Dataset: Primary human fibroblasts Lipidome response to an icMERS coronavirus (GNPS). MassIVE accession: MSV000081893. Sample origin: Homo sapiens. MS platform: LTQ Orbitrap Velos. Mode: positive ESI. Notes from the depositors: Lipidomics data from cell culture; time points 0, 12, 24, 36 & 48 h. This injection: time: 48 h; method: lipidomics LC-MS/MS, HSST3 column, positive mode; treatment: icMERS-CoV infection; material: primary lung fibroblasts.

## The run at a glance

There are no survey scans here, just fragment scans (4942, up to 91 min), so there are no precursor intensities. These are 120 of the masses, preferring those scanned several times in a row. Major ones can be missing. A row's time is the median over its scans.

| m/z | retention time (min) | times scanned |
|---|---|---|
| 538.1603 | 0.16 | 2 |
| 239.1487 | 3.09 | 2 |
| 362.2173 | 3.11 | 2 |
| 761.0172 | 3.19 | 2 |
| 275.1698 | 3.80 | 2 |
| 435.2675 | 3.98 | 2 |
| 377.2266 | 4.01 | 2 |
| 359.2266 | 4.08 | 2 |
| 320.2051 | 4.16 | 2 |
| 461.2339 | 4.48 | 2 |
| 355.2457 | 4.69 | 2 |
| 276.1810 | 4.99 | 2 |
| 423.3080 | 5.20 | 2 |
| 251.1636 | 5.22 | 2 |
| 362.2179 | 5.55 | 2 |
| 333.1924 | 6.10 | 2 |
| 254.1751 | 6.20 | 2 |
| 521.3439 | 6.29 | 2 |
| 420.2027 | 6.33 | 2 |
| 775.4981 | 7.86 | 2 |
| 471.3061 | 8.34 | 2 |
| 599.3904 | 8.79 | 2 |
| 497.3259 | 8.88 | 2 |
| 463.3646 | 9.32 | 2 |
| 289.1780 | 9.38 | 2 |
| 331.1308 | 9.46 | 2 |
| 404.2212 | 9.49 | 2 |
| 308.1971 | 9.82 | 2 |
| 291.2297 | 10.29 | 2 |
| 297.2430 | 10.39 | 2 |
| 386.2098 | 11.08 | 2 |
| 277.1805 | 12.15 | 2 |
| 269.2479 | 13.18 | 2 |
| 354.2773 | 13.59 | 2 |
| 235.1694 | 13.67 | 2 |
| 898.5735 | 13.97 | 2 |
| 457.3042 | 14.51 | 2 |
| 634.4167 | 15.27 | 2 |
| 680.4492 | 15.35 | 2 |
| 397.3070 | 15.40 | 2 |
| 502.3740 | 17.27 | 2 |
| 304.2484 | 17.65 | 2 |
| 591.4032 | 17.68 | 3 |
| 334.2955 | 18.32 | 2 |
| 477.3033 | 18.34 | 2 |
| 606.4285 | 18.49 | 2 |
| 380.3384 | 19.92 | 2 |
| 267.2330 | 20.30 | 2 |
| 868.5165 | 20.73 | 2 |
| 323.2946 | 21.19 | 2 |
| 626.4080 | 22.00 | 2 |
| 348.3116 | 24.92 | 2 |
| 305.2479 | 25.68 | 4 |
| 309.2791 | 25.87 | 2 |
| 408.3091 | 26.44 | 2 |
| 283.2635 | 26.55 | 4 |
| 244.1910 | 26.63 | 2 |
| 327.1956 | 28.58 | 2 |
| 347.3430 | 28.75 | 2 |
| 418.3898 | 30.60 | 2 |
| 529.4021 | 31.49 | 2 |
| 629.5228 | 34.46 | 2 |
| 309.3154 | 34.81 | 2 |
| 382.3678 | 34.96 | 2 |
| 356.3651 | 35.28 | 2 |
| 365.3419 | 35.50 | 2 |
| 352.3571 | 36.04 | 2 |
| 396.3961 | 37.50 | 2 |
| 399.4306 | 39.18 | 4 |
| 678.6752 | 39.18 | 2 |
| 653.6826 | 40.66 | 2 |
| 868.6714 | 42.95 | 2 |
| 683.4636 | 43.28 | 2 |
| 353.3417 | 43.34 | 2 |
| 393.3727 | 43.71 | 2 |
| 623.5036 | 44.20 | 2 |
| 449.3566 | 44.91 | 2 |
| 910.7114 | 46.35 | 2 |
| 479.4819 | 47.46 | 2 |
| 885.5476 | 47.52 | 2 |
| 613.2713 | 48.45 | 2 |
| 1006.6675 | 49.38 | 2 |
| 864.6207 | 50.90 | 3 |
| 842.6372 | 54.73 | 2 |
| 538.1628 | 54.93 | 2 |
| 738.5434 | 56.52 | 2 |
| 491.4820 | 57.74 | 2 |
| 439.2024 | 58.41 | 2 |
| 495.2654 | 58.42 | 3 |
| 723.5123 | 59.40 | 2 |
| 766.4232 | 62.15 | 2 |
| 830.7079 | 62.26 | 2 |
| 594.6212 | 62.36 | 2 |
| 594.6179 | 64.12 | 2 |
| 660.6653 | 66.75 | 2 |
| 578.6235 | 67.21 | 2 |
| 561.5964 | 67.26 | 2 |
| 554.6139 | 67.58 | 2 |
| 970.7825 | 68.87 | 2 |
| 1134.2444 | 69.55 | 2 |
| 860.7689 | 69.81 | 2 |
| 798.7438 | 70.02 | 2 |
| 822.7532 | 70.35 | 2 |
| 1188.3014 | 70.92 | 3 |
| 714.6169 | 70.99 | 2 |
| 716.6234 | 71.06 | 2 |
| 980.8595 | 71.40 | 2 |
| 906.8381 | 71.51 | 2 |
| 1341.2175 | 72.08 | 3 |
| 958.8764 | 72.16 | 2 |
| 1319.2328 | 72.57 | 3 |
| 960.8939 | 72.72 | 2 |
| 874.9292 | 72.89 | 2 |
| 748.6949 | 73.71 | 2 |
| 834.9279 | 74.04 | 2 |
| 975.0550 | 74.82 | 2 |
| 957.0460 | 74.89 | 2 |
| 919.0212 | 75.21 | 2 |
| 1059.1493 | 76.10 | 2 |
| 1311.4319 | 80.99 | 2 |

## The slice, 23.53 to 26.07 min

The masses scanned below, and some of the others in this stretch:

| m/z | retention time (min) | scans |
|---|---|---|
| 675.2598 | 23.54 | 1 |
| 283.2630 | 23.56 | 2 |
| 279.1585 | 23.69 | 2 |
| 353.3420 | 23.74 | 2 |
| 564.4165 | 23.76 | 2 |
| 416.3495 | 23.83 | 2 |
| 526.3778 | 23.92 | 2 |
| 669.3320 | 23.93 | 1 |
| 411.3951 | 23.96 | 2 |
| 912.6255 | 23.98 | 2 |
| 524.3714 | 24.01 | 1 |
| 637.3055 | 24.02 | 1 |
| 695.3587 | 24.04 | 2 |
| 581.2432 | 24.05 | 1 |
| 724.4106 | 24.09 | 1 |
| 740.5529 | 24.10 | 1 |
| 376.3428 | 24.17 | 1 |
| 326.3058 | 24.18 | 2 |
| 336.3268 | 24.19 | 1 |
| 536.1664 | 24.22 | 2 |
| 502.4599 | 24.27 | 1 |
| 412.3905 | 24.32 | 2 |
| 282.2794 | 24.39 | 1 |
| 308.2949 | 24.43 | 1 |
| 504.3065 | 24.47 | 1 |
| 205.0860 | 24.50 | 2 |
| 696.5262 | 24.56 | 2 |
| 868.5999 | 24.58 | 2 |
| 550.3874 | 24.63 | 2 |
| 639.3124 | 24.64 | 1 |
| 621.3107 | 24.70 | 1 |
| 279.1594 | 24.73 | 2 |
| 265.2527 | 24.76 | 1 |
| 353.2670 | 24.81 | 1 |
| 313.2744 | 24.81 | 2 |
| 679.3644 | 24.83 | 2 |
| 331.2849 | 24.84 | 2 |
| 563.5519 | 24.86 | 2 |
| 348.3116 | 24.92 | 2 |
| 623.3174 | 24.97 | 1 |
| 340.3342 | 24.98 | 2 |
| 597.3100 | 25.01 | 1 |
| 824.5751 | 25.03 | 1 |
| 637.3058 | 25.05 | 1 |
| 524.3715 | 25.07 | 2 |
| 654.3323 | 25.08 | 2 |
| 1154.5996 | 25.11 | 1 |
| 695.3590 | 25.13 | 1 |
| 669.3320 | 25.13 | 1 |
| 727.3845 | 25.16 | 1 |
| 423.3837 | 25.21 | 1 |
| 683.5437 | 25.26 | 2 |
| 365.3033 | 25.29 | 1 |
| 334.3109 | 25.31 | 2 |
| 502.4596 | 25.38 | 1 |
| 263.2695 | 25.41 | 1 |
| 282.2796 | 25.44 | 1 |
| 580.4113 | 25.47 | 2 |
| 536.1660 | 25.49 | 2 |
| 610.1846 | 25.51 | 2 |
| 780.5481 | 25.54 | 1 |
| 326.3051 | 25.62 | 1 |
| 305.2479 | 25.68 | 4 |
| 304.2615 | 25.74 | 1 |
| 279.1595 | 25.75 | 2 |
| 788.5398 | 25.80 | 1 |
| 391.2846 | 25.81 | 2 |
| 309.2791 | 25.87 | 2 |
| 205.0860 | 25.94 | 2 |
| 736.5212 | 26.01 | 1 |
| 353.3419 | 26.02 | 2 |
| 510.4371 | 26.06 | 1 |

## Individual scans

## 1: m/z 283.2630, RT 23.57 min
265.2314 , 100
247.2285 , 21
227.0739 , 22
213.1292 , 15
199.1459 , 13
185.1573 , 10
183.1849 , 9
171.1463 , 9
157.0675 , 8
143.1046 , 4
The ion is C18H35O2+. A better scan would help confirm this. Much of the strong signal is not assigned to this ion.

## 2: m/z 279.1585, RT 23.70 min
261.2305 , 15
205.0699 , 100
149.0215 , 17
Best ion formula, uncertain: C16H23O4+. Much of the strong signal is not assigned to this ion.

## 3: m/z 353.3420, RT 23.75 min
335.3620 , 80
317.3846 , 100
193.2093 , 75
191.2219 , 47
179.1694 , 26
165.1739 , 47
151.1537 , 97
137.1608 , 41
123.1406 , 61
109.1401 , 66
The ion is C23H45O2+. A better scan would help confirm this. Much of the strong signal is not assigned to this ion.

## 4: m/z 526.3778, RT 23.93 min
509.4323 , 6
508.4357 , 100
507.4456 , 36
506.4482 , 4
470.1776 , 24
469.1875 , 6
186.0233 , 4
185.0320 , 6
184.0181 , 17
Best ion formula, uncertain: C26H55NO7P+. The selected precursor is its M+2 isotope peak.

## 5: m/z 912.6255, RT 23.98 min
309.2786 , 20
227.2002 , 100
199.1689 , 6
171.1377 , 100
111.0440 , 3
Best ion formula, uncertain: C46H90NO16+. (p = 0.57).
Assigned peaks: 309.2786 C20H37O2+; 227.2002 C14H27O2+; 199.1689 C12H23O2+; 171.1377 C10H19O2+

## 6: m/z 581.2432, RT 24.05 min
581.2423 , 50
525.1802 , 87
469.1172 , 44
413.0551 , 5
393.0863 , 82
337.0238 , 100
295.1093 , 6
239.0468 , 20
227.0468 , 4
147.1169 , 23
Mass differences fit C4H8 to 525.1802. By mass alone: 147.1169 C11H15+. No formula scored well. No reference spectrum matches.

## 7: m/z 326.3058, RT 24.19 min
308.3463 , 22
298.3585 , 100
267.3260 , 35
The ion is C20H40NO2+. Much of the strong signal is not assigned to this ion.

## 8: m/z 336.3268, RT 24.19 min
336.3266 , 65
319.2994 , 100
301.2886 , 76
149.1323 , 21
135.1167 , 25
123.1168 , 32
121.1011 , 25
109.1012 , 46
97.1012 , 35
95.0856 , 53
Tentatively the lipid FA 22:2 amide (C22H41NO, [M+H]+). (p = 0.80).
Assigned peaks: 336.3266 C22H42NO+ (precursor); 319.2994 C22H39O+ (loss of NH3); 301.2886 C22H37+ (loss of H2O + NH3); 149.1323 C11H17+; 135.1167 C10H15+; 123.1168 C9H15+; 121.1011 C9H13+; 109.1012 C8H13+; 97.1012 C7H13+; 95.0856 C7H11+

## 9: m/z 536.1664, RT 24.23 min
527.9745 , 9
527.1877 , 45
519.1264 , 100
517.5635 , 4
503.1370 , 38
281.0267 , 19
Likely siloxane background ion. A better scan would help confirm this. (p = 0.93)

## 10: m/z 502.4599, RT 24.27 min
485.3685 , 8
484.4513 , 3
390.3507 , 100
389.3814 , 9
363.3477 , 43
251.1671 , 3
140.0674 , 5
Ranked ion formulas (unconfirmed): C33H60NO2+ 0.83. If right, neutral C33H59NO2, [M+H]+. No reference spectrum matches.

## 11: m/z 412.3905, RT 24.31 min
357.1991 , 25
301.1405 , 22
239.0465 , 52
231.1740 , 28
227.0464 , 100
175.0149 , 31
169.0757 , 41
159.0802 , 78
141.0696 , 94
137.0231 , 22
By mass alone: 141.0696 C11H9+. No formula scored well. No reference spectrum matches.

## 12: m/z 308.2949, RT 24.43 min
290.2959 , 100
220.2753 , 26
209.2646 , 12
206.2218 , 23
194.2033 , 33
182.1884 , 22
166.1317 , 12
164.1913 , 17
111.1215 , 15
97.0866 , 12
Best ion formula, uncertain: C20H38NO+. A better scan would help confirm this.

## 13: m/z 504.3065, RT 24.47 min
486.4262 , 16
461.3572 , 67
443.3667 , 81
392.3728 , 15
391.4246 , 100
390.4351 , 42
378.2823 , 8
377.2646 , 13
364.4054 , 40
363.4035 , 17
Best ion formula, uncertain: C23H48NNaO7P+. A better scan would help confirm this. Much of the strong signal is not assigned to this ion.

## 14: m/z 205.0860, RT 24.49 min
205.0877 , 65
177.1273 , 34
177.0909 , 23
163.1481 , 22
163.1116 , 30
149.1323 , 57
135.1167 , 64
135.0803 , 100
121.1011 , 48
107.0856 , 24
The ion is C12H13O3+.

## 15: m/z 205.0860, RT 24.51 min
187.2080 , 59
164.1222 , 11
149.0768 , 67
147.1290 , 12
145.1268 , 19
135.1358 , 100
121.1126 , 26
The ion is C12H13O3+. A better scan would help confirm this. Much of the strong signal is not assigned to this ion.

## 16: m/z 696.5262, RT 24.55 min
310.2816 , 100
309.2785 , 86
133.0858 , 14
The ion is C36H74NO11+. (p = 0.95).
Assigned peaks: 309.2785 C20H37O2+; 133.0858 C6H13O3+

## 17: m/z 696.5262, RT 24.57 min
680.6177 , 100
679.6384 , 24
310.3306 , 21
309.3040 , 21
The ion is C36H74NO11+. A better scan would help confirm this. Much of the strong signal is not assigned to this ion.

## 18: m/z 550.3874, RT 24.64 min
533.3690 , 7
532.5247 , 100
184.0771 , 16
Best ion formula, uncertain: C28H57NO7P+. Much of the strong signal is not assigned to this ion.

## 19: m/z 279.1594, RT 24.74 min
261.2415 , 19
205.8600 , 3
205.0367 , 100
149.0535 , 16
The ion is C16H23O4+. A better scan would help confirm this. Much of the strong signal is not assigned to this ion.

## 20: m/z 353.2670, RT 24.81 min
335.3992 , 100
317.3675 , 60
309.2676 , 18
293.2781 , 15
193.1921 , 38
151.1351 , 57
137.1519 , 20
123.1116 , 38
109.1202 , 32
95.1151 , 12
Best ion formula, uncertain: C19H38NaO4+. Another ion of the same compound would help confirm this.

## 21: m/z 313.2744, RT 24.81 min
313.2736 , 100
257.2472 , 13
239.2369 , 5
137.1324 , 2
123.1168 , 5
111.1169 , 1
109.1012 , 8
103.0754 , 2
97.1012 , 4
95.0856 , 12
Likely the lipid MG 16:0 (C19H38O4, [M+H-H2O]+). (p = 0.74).
Assigned peaks: 313.2736 C19H37O3+ (precursor); 257.2472 C16H33O2+ (loss of C3H4O); 239.2369 C16H31O+ (loss of C3H6O2); 137.1324 C10H17+; 123.1168 C9H15+; 111.1169 C8H15+; 109.1012 C8H13+; 103.0754 C5H11O2+; 97.1012 C7H13+; 95.0856 C7H11+

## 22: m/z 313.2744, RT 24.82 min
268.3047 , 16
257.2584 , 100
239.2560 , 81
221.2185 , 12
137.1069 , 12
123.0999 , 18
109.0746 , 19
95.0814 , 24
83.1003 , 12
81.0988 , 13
The ion is C19H37O3+. A better scan would help confirm this.

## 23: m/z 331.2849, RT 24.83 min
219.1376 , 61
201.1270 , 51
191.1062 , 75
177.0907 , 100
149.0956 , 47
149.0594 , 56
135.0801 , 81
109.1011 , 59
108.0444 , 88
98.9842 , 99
Likely formula C19H38O4 ([M+H]+, ion C19H39O4+).

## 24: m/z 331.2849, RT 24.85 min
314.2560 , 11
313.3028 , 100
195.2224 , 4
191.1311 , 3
Best ion formula, uncertain: C19H39O4+. A better scan would help confirm this. Much of the strong signal is not assigned to this ion.

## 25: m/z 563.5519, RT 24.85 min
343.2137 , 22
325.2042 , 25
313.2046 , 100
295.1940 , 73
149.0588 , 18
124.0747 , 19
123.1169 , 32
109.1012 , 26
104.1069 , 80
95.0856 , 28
By mass alone: 123.1169 C9H15+, 109.1012 C8H13+, 104.1069 C5H14NO+, 95.0856 C7H11+. Often a marker: 104.1069 (choline); isomers are possible. No formula scored well. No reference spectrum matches.

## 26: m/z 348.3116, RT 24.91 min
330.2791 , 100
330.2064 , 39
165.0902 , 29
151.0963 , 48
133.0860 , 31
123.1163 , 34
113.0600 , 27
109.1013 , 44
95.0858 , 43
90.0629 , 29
By mass alone: 123.1163 C9H15+, 113.0600 C6H9O2+, 109.1013 C8H13+, 95.0858 C7H11+. No formula scored well. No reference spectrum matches.

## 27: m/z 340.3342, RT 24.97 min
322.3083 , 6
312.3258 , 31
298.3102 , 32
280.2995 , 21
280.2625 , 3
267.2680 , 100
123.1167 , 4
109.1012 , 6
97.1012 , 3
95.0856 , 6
By mass alone: 109.1012 C8H13+, 95.0856 C7H11+. Ranked ion formulas (unconfirmed): C20H42N3O+ 0.11. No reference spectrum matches.

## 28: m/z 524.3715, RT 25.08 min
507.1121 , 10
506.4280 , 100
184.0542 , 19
The ion is C26H55NO7P+. A better scan would help confirm this. Much of the strong signal is not assigned to this ion.

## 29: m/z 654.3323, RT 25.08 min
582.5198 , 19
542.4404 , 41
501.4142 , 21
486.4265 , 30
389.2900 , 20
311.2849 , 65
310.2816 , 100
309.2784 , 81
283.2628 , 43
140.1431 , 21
By mass alone: 140.1431 C9H18N+. No formula scored well. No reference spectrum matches.

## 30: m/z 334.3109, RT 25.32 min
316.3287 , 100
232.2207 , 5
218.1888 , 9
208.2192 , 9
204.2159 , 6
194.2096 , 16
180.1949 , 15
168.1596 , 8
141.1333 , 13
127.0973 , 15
The ion is C22H40NO+. A better scan would help confirm this. Much of the strong signal is not assigned to this ion.

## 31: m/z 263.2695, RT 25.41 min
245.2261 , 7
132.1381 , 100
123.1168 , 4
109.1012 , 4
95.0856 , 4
Best ion formula, uncertain: C14H35N2O2+. (p = 0.74).
Assigned peaks: 132.1381 C7H18NO+; 123.1168 C9H15+; 109.1012 C8H13+

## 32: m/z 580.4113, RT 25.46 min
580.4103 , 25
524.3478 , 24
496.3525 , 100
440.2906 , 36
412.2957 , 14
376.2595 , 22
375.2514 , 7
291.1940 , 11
Best ion formula, uncertain: C35H54N3O4+. (p = 0.61).
Assigned peaks: 580.4103 C35H54N3O4+ (precursor); 524.3478 C31H46N3O4+ (loss of C4H8); 496.3525 C30H46N3O3+ (loss of C5H8O); 440.2906 C26H38N3O3+; 412.2957 C25H38N3O2+; 376.2595 C21H34N3O3+

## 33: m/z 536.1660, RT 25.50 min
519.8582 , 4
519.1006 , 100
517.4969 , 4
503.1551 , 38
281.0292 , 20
Likely siloxane background ion. A better scan would help confirm this. (p = 0.93)

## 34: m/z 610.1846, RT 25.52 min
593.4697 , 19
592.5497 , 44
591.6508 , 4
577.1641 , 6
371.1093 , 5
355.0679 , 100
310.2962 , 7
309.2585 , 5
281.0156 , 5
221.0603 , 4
Likely siloxane background ion. A better scan would help confirm this. (p = 0.93)

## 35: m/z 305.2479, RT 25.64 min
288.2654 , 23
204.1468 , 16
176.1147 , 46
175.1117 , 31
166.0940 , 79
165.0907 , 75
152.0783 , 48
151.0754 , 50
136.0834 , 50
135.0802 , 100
The ion is C20H33O2+.

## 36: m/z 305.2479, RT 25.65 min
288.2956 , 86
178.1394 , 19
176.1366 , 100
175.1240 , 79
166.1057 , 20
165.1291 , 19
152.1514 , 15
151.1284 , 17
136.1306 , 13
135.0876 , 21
Best ion formula, uncertain: C20H33O2+. A better scan would help confirm this. Much of the strong signal is not assigned to this ion.

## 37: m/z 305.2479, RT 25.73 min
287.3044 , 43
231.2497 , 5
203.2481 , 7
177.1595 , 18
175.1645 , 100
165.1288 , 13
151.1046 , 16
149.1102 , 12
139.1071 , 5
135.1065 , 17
The ion is C20H33O2+. A better scan would help confirm this. Much of the strong signal is not assigned to this ion.

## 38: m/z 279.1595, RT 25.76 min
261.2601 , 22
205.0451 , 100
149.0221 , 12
Best ion formula, uncertain: C16H23O4+. Much of the strong signal is not assigned to this ion.

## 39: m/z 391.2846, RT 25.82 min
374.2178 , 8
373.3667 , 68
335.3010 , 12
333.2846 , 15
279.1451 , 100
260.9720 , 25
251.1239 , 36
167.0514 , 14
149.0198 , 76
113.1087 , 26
Best ion formula, uncertain: C24H39O4+. Much of the strong signal is not assigned to this ion.

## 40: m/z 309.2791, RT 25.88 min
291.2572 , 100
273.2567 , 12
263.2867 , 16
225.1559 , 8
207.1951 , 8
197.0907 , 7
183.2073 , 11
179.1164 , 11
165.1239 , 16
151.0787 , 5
Best ion formula, uncertain: C20H37O2+. Much of the strong signal is not assigned to this ion.

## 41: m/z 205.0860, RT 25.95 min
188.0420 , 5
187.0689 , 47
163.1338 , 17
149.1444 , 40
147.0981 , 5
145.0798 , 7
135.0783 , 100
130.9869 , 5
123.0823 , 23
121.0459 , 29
The ion is C12H13O3+. A better scan would help confirm this. Much of the strong signal is not assigned to this ion.

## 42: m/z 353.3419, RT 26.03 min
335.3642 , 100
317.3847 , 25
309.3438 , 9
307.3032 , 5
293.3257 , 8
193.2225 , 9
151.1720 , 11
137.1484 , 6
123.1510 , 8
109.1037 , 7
The ion is C23H45O2+. A better scan would help confirm this. Much of the strong signal is not assigned to this ion.

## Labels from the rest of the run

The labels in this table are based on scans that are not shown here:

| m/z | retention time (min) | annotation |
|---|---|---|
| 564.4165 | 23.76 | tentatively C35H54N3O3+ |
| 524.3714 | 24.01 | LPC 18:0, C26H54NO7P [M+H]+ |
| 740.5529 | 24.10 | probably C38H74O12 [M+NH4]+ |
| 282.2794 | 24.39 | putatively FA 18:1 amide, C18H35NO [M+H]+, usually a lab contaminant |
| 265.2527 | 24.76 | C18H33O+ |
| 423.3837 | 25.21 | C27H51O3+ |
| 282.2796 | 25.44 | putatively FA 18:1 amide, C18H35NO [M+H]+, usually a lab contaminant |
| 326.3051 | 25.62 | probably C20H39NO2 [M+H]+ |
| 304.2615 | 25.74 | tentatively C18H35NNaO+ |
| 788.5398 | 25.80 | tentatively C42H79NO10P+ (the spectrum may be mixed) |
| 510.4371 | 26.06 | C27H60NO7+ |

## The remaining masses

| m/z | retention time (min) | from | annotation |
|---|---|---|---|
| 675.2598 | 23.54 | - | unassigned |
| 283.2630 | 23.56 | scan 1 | probably C18H35O2+ (the spectrum may be mixed) |
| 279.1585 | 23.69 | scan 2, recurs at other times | tentatively C16H23O4+ (the spectrum may be mixed) (perhaps background, or a peak's tail) |
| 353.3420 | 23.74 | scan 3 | probably C23H45O2+ (the spectrum may be mixed) |
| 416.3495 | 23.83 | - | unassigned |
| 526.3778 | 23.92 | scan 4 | perhaps an isotope peak of C26H55NO7P+ |
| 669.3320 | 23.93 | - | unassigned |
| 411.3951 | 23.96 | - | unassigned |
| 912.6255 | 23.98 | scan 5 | tentatively C46H90NO16+ |
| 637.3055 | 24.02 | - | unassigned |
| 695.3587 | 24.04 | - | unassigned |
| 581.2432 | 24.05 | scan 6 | unassigned |
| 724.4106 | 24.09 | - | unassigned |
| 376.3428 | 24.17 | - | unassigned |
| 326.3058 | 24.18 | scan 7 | probably C20H40NO2+ (the spectrum may be mixed) |
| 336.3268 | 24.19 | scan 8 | tentatively FA 22:2 amide, C22H41NO [M+H]+, usually a lab contaminant |
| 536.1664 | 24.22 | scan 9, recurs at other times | probably a siloxane background ion (perhaps background, or a peak's tail) |
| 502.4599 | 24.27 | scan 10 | unassigned |
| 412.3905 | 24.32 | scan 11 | unassigned |
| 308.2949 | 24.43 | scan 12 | tentatively C20H38NO+ |
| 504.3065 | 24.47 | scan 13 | tentatively C23H48NNaO7P+ (the spectrum may be mixed) |
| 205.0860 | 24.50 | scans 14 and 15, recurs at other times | probably C12H13O3+ (perhaps background, or a peak's tail) |
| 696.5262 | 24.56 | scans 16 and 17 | C36H74NO11+ |
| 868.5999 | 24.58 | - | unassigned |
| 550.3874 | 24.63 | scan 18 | tentatively C28H57NO7P+ (the spectrum may be mixed) |
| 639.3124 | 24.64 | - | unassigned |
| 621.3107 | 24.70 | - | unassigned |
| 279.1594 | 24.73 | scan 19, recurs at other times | probably C16H23O4+ (the spectrum may be mixed) (perhaps background, or a peak's tail) |
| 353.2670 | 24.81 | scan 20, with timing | probably [M+Na]+ of the molecule that gives 331.2849 (C19H38O4) |
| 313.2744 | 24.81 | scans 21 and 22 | likely MG 16:0, C19H38O4 [M+H-H2O]+ |
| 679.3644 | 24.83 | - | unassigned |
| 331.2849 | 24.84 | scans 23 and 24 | probably C19H38O4 [M+H]+ |
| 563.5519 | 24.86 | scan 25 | unassigned |
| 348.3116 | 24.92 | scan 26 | unassigned |
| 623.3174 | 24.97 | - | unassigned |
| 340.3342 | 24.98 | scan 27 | unassigned |
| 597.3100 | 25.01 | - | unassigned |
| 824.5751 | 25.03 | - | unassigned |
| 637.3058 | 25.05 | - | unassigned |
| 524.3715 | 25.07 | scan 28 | probably C26H55NO7P+ (the spectrum may be mixed) |
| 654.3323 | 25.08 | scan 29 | unassigned |
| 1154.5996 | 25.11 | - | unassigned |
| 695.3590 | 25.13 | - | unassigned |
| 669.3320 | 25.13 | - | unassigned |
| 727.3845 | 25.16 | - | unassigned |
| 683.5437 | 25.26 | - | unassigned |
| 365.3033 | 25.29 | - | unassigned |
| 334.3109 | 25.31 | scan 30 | probably C22H40NO+ (the spectrum may be mixed) |
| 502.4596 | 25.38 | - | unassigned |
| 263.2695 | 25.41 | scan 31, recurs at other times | tentatively C14H35N2O2+ (perhaps background, or a peak's tail) |
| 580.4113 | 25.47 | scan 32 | tentatively C35H54N3O4+ |
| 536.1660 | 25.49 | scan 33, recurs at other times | probably a siloxane background ion (perhaps background, or a peak's tail) |
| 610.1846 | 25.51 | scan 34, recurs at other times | probably a siloxane background ion (perhaps background, or a peak's tail) |
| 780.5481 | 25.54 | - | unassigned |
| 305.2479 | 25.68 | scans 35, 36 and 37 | probably C20H33O2+ |
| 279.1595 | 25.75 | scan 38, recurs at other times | tentatively C16H23O4+ (the spectrum may be mixed) (perhaps background, or a peak's tail) |
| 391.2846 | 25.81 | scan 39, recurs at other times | tentatively C24H39O4+ (the spectrum may be mixed) (perhaps background, or a peak's tail) |
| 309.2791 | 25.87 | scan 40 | tentatively C20H37O2+ (the spectrum may be mixed) |
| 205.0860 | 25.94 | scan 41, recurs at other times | probably C12H13O3+ (the spectrum may be mixed) (perhaps background, or a peak's tail) |
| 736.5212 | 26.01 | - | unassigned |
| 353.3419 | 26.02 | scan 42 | probably C23H45O2+ (the spectrum may be mixed) |

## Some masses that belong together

- At 24.84 min, 2 masses probably come from one molecule, C19H38O4: 331.2849 [M+H]+ and 353.2670 [M+Na]+.